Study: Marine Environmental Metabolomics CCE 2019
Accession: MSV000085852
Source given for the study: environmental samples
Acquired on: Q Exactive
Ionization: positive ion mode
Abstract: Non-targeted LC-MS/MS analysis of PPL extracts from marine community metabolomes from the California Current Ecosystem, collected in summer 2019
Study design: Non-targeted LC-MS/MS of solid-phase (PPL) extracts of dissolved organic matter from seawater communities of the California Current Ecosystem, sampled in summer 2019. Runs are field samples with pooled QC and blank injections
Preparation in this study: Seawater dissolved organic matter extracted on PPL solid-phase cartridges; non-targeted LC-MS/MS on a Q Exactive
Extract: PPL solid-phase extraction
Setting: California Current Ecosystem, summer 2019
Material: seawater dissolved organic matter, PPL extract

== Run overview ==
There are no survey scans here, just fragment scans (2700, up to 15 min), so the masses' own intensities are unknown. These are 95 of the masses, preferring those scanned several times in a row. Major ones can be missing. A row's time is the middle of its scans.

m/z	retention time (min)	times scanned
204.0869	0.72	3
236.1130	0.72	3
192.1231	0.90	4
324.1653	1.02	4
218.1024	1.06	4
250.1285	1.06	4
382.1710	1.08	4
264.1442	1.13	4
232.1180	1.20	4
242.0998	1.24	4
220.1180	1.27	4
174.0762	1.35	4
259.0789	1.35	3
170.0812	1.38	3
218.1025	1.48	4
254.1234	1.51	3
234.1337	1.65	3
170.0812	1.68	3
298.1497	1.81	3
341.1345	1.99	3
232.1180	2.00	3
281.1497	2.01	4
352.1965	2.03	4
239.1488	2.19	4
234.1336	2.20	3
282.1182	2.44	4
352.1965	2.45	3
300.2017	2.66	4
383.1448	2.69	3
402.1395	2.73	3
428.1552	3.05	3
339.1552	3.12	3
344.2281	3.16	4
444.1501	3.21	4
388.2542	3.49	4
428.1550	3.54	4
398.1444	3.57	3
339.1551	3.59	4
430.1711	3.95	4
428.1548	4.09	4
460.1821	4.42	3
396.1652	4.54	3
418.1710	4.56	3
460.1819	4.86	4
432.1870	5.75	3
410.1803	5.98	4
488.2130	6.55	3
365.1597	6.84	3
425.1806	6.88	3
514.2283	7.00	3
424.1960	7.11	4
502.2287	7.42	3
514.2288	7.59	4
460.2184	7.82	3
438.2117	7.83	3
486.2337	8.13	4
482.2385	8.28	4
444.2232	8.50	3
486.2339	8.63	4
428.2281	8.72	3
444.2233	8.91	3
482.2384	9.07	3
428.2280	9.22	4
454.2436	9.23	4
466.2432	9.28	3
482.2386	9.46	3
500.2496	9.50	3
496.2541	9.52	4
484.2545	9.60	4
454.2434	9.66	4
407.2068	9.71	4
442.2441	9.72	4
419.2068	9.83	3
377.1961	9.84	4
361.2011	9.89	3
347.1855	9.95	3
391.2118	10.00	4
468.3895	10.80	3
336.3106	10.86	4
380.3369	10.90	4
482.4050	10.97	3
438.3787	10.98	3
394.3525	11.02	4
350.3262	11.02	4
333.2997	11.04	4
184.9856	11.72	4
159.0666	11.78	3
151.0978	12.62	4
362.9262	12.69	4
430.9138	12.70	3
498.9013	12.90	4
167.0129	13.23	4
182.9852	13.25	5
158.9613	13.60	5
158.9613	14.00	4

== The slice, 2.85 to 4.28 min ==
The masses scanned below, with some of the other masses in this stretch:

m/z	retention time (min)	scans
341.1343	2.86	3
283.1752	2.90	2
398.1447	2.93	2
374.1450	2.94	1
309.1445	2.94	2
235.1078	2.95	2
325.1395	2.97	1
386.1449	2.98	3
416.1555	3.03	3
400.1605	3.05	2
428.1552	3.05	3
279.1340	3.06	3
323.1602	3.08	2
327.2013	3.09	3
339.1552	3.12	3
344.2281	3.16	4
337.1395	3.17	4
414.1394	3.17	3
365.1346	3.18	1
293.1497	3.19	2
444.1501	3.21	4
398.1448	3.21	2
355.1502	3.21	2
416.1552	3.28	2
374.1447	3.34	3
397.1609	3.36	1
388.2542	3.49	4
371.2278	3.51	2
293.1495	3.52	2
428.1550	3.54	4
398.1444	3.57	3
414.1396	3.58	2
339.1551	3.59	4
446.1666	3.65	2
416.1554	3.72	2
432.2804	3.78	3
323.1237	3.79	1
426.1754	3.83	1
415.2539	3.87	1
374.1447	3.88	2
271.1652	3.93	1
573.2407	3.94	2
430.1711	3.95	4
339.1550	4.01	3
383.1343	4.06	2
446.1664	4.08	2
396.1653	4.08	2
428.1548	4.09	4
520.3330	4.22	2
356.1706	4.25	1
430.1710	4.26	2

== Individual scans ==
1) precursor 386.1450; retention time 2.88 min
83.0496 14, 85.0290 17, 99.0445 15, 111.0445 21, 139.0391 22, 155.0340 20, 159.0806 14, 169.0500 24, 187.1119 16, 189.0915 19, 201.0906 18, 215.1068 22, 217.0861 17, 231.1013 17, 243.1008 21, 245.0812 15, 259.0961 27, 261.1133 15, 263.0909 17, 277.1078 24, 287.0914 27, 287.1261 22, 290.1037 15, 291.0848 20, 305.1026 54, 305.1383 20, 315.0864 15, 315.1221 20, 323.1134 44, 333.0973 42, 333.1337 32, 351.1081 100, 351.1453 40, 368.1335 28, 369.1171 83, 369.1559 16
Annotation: C17H24NO9+; most likely C17H20O9 as [M+NH4]+. No structure assigned.
Annotated peaks:
351.1081 C17H19O8+
333.0973 C17H17O7+
323.1134 C16H19O7+
315.0864 C17H15O6+
305.1026 C16H17O6+
290.1037 C15H16NO5+
287.0914 C16H15O5+
277.1078 C15H17O5+
261.1133 C15H17O4+
245.0812 C14H13O4+
231.1013 C14H15O3+
217.0861 C13H13O3+
215.1068 C14H15O2+
201.0906 C13H13O2+
189.0915 C12H13O2+
187.1119 C13H15O+
169.0500 C8H9O4+
159.0806 C11H11O+
155.0340 C7H7O4+
139.0391 C7H7O3+
111.0445 C6H7O2+
99.0445 C5H7O2+
85.0290 C4H5O2+
83.0496 C5H7O+

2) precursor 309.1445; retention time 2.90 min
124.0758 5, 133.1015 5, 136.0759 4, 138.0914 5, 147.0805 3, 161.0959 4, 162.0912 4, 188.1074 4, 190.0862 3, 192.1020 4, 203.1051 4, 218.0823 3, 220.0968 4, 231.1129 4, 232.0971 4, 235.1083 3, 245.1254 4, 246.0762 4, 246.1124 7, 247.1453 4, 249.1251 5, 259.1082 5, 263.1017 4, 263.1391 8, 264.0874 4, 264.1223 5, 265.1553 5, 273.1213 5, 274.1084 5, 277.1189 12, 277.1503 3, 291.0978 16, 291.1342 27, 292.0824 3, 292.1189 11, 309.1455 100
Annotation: Ion formula C15H21N2O5+; adduct and structure open.
Annotated peaks:
309.1455 C15H21N2O5+ precursor
292.1189 C15H18NO5+
291.1342 C15H19N2O4+
277.1189 C14H17N2O4+
274.1084 C15H16NO4+
265.1553 C14H21N2O3+
264.0874 C13H14NO5+
263.1391 C14H19N2O3+
259.1082 C14H15N2O3+
247.1453 C14H19N2O2+
246.1124 C14H16NO3+
246.0762 C13H12NO4+
235.1083 C12H15N2O3+
232.0971 C13H14NO3+
231.1129 C13H15N2O2+
220.0968 C12H14NO3+
218.0823 C12H12NO3+
192.1020 C11H14NO2+
190.0862 C11H12NO2+
188.1074 C12H14NO+
162.0912 C10H12NO+
161.0959 C11H13O+
147.0805 C10H11O+
138.0914 C8H12NO+
136.0759 C8H10NO+
133.1015 C10H13+
124.0758 C7H10NO+

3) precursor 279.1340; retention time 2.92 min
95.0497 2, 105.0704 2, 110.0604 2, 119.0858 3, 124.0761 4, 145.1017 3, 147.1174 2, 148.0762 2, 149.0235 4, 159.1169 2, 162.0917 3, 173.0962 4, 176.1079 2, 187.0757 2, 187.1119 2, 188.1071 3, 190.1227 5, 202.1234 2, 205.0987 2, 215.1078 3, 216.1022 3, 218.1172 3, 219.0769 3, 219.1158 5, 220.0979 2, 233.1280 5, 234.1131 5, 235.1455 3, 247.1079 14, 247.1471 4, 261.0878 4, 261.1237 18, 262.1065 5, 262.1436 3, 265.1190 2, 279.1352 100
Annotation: Best ion formula, uncertain: C14H19N2O4+.
Annotated peaks:
279.1352 C14H19N2O4+ precursor
265.1190 C13H17N2O4+
261.1237 C14H17N2O3+
247.1079 C13H15N2O3+
235.1455 C13H19N2O2+
234.1131 C13H16NO3+
220.0979 C12H14NO3+
219.0769 C11H11N2O3+
218.1172 C13H16NO2+
216.1022 C13H14NO2+
202.1234 C13H16NO+
190.1227 C12H16NO+
188.1071 C12H14NO+
187.1119 C13H15O+
187.0757 C12H11O2+
176.1079 C11H14NO+
173.0962 C12H13O+
162.0917 C10H12NO+
159.1169 C12H15+
149.0235 C8H5O3+
148.0762 C9H10NO+
147.1174 C11H15+
145.1017 C11H13+
124.0761 C7H10NO+
119.0858 C9H11+
110.0604 C6H8NO+
105.0704 C8H9+
95.0497 C6H7O+

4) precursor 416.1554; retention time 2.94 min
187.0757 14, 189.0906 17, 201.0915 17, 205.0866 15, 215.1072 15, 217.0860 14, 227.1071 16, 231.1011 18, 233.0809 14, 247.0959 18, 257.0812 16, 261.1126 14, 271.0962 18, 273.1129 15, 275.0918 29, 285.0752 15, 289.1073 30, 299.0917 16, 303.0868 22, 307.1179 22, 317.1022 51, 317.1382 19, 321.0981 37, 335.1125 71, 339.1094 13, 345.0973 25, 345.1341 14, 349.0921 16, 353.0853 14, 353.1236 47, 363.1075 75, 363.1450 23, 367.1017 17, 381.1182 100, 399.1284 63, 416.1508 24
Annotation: C18H26NO10+; most likely C18H22O10 as [M+NH4]+. No structure assigned.
Annotated peaks:
399.1284 C18H23O10+
381.1182 C18H21O9+
363.1075 C18H19O8+
353.1236 C17H21O8+
349.0921 C17H17O8+
345.0973 C18H17O7+
339.1094 C16H19O8+
335.1125 C17H19O7+
321.0981 C16H17O7+
317.1022 C17H17O6+
307.1179 C16H19O6+
303.0868 C16H15O6+
299.0917 C17H15O5+
289.1073 C16H17O5+
275.0918 C15H15O5+
273.1129 C16H17O4+
271.0962 C16H15O4+
261.1126 C15H17O4+
257.0812 C15H13O4+
233.0809 C13H13O4+
227.1071 C15H15O2+
217.0860 C13H13O3+
215.1072 C14H15O2+
205.0866 C12H13O3+
201.0915 C13H13O2+
189.0906 C12H13O2+
187.0757 C12H11O2+

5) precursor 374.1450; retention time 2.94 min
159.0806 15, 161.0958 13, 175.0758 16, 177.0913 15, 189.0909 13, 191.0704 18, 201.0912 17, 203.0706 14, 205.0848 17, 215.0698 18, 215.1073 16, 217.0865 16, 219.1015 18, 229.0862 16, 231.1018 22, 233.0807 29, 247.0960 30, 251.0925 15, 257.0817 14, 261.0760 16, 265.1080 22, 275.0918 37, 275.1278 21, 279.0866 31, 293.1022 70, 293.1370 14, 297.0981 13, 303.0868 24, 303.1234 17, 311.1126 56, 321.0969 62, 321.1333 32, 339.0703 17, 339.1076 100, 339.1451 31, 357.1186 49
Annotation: C16H24NO9+; most likely C16H20O9 as [M+NH4]+. No structure assigned.
Annotated peaks:
357.1186 C16H21O9+
339.1076 C16H19O8+
321.0969 C16H17O7+
311.1126 C15H19O7+
303.0868 C16H15O6+
297.0981 C14H17O7+
293.1022 C15H17O6+
279.0866 C14H15O6+
275.0918 C15H15O5+
265.1080 C14H17O5+
261.0760 C14H13O5+
257.0817 C15H13O4+
251.0925 C13H15O5+
233.0807 C13H13O4+
231.1018 C14H15O3+
229.0862 C14H13O3+
219.1015 C13H15O3+
217.0865 C13H13O3+
215.1073 C14H15O2+
203.0706 C12H11O3+
201.0912 C13H13O2+
191.0704 C11H11O3+
189.0909 C12H13O2+
177.0913 C11H13O2+
175.0758 C11H11O2+
161.0958 C11H13O+
159.0806 C11H11O+

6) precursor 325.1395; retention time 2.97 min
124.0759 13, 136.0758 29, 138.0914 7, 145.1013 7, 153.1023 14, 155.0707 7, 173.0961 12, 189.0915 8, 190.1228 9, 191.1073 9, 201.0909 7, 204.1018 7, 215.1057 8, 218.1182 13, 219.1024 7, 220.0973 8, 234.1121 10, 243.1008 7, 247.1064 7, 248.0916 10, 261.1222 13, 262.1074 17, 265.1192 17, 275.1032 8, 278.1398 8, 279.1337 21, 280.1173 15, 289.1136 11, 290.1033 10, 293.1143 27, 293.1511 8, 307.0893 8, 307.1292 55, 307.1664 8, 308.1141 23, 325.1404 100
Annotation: Ion formula C15H21N2O6+; adduct and structure open.
Annotated peaks:
325.1404 C15H21N2O6+ precursor
308.1141 C15H18NO6+
307.1292 C15H19N2O5+
293.1143 C14H17N2O5+
290.1033 C15H16NO5+
279.1337 C14H19N2O4+
275.1032 C14H15N2O4+
265.1192 C13H17N2O4+
262.1074 C14H16NO4+
248.0916 C13H14NO4+
234.1121 C13H16NO3+
220.0973 C12H14NO3+
219.1024 C13H15O3+
218.1182 C13H16NO2+
204.1018 C12H14NO2+
201.0909 C13H13O2+
191.1073 C12H15O2+
190.1228 C12H16NO+
189.0915 C12H13O2+
173.0961 C12H13O+
155.0707 C8H11O3+
153.1023 C8H13N2O+
145.1013 C11H13+
138.0914 C8H12NO+
136.0758 C8H10NO+
124.0759 C7H10NO+

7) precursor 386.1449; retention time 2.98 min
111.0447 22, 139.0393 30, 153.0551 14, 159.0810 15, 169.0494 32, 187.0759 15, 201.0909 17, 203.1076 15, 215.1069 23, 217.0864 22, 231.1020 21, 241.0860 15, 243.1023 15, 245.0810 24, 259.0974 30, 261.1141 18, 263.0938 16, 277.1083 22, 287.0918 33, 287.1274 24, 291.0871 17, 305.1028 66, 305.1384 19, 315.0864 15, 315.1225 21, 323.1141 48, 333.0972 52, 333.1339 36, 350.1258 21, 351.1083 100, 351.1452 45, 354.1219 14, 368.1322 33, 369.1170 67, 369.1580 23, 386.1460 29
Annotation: C17H24NO9+; most likely C17H20O9 as [M+NH4]+. No structure assigned.
Annotated peaks:
386.1460 C17H24NO9+ precursor
351.1083 C17H19O8+
333.0972 C17H17O7+
323.1141 C16H19O7+
315.0864 C17H15O6+
305.1028 C16H17O6+
291.0871 C15H15O6+
287.0918 C16H15O5+
277.1083 C15H17O5+
259.0974 C15H15O4+
245.0810 C14H13O4+
243.1023 C15H15O3+
241.0860 C15H13O3+
231.1020 C14H15O3+
217.0864 C13H13O3+
215.1069 C14H15O2+
203.1076 C13H15O2+
201.0909 C13H13O2+
187.0759 C12H11O2+
169.0494 C8H9O4+
159.0810 C11H11O+
153.0551 C8H9O3+
139.0393 C7H7O3+
111.0447 C6H7O2+

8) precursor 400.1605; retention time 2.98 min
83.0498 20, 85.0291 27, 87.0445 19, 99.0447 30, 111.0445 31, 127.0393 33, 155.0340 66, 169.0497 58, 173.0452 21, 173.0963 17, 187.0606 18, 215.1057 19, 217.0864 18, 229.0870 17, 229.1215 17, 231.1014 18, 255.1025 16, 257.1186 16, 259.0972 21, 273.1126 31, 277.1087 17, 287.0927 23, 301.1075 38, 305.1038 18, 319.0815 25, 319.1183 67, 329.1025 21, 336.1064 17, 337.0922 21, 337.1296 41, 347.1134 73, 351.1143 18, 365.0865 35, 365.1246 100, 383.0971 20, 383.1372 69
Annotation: C18H26NO9+; most likely C18H22O9 as [M+NH4]+. No structure assigned.
Annotated peaks:
365.1246 C18H21O8+
347.1134 C18H19O7+
337.1296 C17H21O7+
337.0922 C16H17O8+
329.1025 C18H17O6+
319.1183 C17H19O6+
319.0815 C16H15O7+
301.1075 C17H17O5+
287.0927 C16H15O5+
273.1126 C16H17O4+
259.0972 C15H15O4+
257.1186 C16H17O3+
255.1025 C16H15O3+
231.1014 C14H15O3+
217.0864 C13H13O3+
187.0606 C8H11O5+
173.0963 C12H13O+
173.0452 C7H9O5+
169.0497 C8H9O4+
155.0340 C7H7O4+
127.0393 C6H7O3+
111.0445 C6H7O2+
99.0447 C5H7O2+
87.0445 C4H7O2+
85.0291 C4H5O2+
83.0498 C5H7O+

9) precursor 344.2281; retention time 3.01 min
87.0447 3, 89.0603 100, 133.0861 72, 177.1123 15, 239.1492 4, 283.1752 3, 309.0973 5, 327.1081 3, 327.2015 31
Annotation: heptaethylene glycol, OCCOCCOCCOCCOCCOCCOCCO; C14H30O8, [M+NH4]+. No standard was run. Likely class: Organooxygen compounds.
Structure candidates for C14H30O8 [M+NH4]+, most likely first:
heptaethylene glycol, OCCOCCOCCOCCOCCOCCOCCO: 95%
something else: 5%
Annotated peaks:
327.2015 C14H31O8+
177.1123 C8H17O4+ (piece *CCOCCOCCOCCO)
133.0861 C6H13O3+ (piece *CCOCCOCCO)
89.0603 C4H9O2+ (piece *CCOCCO)

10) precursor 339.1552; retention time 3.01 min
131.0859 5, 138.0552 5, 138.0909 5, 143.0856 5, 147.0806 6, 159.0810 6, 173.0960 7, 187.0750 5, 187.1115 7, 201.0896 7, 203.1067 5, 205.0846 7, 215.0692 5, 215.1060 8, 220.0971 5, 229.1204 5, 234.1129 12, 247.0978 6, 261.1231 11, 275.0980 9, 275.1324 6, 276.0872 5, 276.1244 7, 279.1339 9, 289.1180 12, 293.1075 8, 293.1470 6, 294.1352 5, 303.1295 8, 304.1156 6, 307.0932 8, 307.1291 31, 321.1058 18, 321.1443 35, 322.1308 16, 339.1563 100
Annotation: Ion formula C16H23N2O6+; adduct and structure open.
Structure candidates for C16H22N2O6 [M+H]+, most likely first:
Pyriferine b, C=C1CCC(OC)C(=O)C1=C(O)C1(C)NC(=O)CCC(N)C(=O)O1: 13%
something else: 87%
Annotated peaks:
339.1563 C16H23N2O6+ precursor
321.1443 C16H21N2O5+
307.1291 C15H19N2O5+
294.1352 C15H20NO5+
289.1180 C15H17N2O4+
279.1339 C14H19N2O4+
276.1244 C15H18NO4+
276.0872 C14H14NO5+
261.1231 C14H17N2O3+
247.0978 C14H15O4+
234.1129 C13H16NO3+
220.0971 C12H14NO3+
203.1067 C13H15O2+
187.1115 C13H15O+
187.0750 C12H11O2+
173.0960 C12H13O+
159.0810 C11H11O+
147.0806 C10H11O+
143.0856 C11H11+
138.0909 C8H12NO+
138.0552 C7H8NO2+
131.0859 C10H11+

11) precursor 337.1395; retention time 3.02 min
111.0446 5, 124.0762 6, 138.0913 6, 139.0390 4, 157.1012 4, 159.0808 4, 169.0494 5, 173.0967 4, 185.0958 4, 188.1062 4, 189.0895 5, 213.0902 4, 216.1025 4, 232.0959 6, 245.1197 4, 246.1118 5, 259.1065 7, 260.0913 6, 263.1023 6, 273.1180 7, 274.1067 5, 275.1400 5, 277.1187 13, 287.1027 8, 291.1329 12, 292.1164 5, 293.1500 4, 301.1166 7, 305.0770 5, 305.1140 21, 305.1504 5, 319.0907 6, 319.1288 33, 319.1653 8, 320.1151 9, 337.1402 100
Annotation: Ion formula C16H21N2O6+; adduct and structure open.
Annotated peaks:
337.1402 C16H21N2O6+ precursor
319.1288 C16H19N2O5+
305.1140 C15H17N2O5+
293.1500 C15H21N2O4+
287.1027 C15H15N2O4+
277.1187 C14H17N2O4+
275.1400 C15H19N2O3+
263.1023 C13H15N2O4+
259.1065 C11H17NO6+•
216.1025 C13H14NO2+
185.0958 C13H13O+
173.0967 C12H13O+
169.0494 C8H9O4+
159.0808 C11H11O+
157.1012 C12H13+
139.0390 C7H7O3+
138.0913 C8H12NO+
124.0762 C7H10NO+
111.0446 C6H7O2+

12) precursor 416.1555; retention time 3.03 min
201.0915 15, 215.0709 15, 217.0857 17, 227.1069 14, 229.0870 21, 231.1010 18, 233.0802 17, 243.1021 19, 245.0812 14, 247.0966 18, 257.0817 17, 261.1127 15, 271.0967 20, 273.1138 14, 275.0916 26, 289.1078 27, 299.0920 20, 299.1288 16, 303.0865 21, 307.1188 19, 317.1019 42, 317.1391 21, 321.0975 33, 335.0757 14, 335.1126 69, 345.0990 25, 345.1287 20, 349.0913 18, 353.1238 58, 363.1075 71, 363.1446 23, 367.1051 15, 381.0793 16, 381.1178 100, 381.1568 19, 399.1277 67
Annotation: C18H26NO10+; most likely C18H22O10 as [M+NH4]+. No structure assigned.
Annotated peaks:
381.1178 C18H21O9+
363.1075 C18H19O8+
353.1238 C17H21O8+
335.1126 C17H19O7+
321.0975 C16H17O7+
317.1019 C17H17O6+
307.1188 C16H19O6+
303.0865 C16H15O6+
299.0920 C17H15O5+
289.1078 C16H17O5+
275.0916 C15H15O5+
271.0967 C16H15O4+
261.1127 C15H17O4+
257.0817 C15H13O4+
247.0966 C14H15O4+
243.1021 C15H15O3+
227.1069 C15H15O2+
217.0857 C13H13O3+
215.0709 C13H11O3+
201.0915 C13H13O2+

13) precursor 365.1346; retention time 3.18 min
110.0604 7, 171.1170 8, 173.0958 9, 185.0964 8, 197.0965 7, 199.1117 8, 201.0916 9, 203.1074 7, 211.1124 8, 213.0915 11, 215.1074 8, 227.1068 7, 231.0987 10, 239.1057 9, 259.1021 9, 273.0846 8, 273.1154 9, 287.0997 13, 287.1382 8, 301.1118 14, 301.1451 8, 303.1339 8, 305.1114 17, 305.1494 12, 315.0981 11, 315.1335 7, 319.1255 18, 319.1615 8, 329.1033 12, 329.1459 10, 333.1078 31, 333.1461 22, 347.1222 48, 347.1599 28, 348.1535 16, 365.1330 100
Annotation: Low-mass fragments fit 171.1170 C13H15+, 110.0604 C6H8NO+.

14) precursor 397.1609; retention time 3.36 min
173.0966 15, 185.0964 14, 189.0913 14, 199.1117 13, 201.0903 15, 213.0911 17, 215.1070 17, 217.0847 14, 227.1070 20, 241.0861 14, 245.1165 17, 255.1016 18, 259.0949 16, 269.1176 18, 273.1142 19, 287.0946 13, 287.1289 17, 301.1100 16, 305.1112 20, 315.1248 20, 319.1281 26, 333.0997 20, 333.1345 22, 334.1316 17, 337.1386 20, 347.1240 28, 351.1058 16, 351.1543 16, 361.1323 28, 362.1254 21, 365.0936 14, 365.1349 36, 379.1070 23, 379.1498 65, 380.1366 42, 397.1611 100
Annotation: Neutral losses: NH3 to 380.1366, CH4O to 365.1349, H2O + NH3 to 362.1254.

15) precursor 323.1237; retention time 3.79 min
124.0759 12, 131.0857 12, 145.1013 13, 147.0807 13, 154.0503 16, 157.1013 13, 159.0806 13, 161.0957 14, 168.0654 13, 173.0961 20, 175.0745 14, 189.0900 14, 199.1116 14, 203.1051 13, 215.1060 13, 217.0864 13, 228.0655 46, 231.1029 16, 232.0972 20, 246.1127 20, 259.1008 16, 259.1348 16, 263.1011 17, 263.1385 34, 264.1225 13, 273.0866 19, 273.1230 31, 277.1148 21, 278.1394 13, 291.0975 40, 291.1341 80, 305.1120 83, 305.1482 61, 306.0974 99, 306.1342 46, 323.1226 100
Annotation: Best ion formula, uncertain: C15H19N2O6+. The call may need more than this one scan.

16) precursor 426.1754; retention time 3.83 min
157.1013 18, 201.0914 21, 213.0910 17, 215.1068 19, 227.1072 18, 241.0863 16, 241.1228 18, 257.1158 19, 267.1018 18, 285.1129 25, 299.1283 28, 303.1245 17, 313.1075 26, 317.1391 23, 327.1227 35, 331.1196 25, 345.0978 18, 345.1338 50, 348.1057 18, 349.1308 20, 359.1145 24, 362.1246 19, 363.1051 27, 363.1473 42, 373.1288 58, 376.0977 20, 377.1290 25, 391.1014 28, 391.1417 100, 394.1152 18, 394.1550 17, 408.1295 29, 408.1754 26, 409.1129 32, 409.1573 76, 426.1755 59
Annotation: Best ion formula, uncertain: C20H28NO9+. This ion alone may not settle the call.

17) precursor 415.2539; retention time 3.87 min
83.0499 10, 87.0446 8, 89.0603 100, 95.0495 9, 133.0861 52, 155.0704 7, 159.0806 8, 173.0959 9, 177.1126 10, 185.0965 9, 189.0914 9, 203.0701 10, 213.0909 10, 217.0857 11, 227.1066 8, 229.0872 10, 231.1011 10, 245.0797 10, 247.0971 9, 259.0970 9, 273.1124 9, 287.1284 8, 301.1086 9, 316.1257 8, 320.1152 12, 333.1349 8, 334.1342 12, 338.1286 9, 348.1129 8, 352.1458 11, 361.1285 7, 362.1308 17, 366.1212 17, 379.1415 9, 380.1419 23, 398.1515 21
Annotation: Likely Nonaethylene glycol, OCCOCCOCCOCCOCCOCCOCCOCCOCCO (C18H38O10, [M+H]+).
Structure candidates for C18H38O10 [M+H]+, most likely first:
Nonaethylene glycol, OCCOCCOCCOCCOCCOCCOCCOCCOCCO: 83%
something else: 17%
Annotated peaks:
227.1066 C15H15O2+
217.0857 C13H13O3+
213.0909 C14H13O2+
203.0701 C12H11O3+
189.0914 C12H13O2+
185.0965 C13H13O+
177.1126 C8H17O4+ (piece *CCOCCOCCOCCO)
173.0959 C12H13O+
159.0806 C11H11O+
155.0704 C8H11O3+
133.0861 C6H13O3+ (piece *CCOCCOCCO)
95.0495 C6H7O+
89.0603 C4H9O2+ (piece *CCOCCO)
87.0446 C4H7O2+
83.0499 C5H7O+

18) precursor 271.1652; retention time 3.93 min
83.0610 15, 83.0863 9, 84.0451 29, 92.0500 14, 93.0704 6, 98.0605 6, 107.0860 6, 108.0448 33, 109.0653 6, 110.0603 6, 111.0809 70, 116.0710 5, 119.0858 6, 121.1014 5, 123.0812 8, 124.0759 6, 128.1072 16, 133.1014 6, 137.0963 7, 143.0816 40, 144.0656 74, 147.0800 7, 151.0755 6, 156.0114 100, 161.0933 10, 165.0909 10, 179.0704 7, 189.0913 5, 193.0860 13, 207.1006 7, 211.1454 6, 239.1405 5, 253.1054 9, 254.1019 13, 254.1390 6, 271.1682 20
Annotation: C13H23N2O4+; most likely C13H22N2O4 as [M+H]+. No structure assigned. Likely class: Carboxylic acids and derivatives.
Annotated peaks:
271.1682 C13H23N2O4+ precursor
254.1390 C13H20NO4+
239.1405 C12H19N2O3+
211.1454 C11H19N2O2+
193.0860 C11H13O3+
189.0913 C12H13O2+
179.0704 C10H11O3+
165.0909 C10H13O2+
161.0933 C6H13N2O3+
151.0755 C9H11O2+
147.0800 C10H11O+
144.0656 C6H10NO3+
143.0816 C6H11N2O2+
137.0963 C9H13O+
133.1014 C10H13+
128.1072 C7H14NO+
124.0759 C7H10NO+
123.0812 C8H11O+
121.1014 C9H13+
119.0858 C9H11+
116.0710 C5H10NO2+
111.0809 C7H11O+
110.0603 C6H8NO+
109.0653 C7H9O+
108.0448 C6H6NO+
107.0860 C8H11+
98.0605 C5H8NO+
93.0704 C7H9+
92.0500 C6H6N+
84.0451 C4H6NO+
83.0863 C6H11+
83.0610 C4H7N2+

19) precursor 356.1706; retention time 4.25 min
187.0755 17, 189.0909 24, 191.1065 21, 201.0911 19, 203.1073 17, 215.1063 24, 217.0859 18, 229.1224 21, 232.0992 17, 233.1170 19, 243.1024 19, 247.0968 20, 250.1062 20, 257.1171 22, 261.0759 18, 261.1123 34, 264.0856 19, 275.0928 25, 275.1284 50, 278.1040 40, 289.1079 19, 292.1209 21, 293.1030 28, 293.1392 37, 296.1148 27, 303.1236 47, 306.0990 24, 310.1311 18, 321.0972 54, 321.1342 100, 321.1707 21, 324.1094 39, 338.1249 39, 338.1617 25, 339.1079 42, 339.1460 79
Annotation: Neutral losses: NH3 to 339.1460, H2O to 338.1617, H2O + NH3 to 321.1342.

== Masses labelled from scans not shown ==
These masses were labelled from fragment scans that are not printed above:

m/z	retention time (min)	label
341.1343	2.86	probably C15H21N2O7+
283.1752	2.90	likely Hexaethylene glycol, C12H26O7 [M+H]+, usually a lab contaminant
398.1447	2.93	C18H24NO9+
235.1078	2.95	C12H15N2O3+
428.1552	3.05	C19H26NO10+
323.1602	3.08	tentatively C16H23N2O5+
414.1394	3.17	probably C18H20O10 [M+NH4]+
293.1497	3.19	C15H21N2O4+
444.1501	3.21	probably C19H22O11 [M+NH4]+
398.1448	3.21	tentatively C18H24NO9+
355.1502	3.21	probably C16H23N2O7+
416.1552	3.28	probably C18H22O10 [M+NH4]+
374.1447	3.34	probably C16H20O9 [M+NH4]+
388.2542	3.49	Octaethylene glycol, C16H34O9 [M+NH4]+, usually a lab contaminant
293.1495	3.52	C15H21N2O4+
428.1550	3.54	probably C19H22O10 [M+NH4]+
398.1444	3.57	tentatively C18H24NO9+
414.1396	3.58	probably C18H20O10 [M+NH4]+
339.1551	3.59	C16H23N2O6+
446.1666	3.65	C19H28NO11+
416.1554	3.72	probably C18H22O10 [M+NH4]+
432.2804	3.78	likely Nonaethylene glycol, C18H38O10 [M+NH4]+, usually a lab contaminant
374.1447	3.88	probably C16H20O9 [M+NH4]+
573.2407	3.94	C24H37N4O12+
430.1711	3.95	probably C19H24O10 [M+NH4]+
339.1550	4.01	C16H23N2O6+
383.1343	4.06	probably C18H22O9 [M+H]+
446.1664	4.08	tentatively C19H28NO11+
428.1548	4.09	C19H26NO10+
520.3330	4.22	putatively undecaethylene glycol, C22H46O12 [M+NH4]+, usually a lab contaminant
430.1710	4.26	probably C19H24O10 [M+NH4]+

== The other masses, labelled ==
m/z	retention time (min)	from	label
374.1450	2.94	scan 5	probably C16H20O9 [M+NH4]+
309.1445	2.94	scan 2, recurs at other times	C15H21N2O5+ (perhaps background, or a peak's tail)
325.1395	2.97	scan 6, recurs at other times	C15H21N2O6+ (perhaps background, or a peak's tail)
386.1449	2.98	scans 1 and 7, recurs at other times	probably C17H20O9 [M+NH4]+ (perhaps background, or a peak's tail)
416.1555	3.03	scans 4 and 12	probably C18H22O10 [M+NH4]+
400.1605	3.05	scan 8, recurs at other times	probably C18H22O9 [M+NH4]+ (perhaps background, or a peak's tail)
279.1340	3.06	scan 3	tentatively C14H19N2O4+
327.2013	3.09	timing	probably [M+H]+ of the molecule that gives 344.2281 (heptaethylene glycol), usually a lab contaminant
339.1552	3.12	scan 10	C16H23N2O6+
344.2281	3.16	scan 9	heptaethylene glycol, C14H30O8 [M+NH4]+, usually a lab contaminant
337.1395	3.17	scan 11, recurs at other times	C16H21N2O6+ (perhaps background, or a peak's tail)
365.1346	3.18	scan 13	unknown
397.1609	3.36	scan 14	unknown
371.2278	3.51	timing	probably [M+H]+ of the molecule that gives 388.2542 (Octaethylene glycol), usually a lab contaminant
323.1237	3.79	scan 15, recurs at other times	tentatively C15H19N2O6+ (perhaps background, or a peak's tail)
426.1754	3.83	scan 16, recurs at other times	tentatively C20H28NO9+ (perhaps background, or a peak's tail)
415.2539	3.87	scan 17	likely Nonaethylene glycol, C18H38O10 [M+H]+, usually a lab contaminant
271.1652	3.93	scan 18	probably C13H22N2O4 [M+H]+
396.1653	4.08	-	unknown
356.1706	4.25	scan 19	unknown

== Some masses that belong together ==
- At 3.16 min, 2 masses probably come from one molecule, heptaethylene glycol (C14H30O8), usually a lab contaminant: 344.2281 [M+NH4]+ and 327.2013 [M+H]+.
- At 3.49 min, 2 masses probably come from one molecule, Octaethylene glycol (C16H34O9), usually a lab contaminant: 388.2542 [M+NH4]+ and 371.2278 [M+H]+.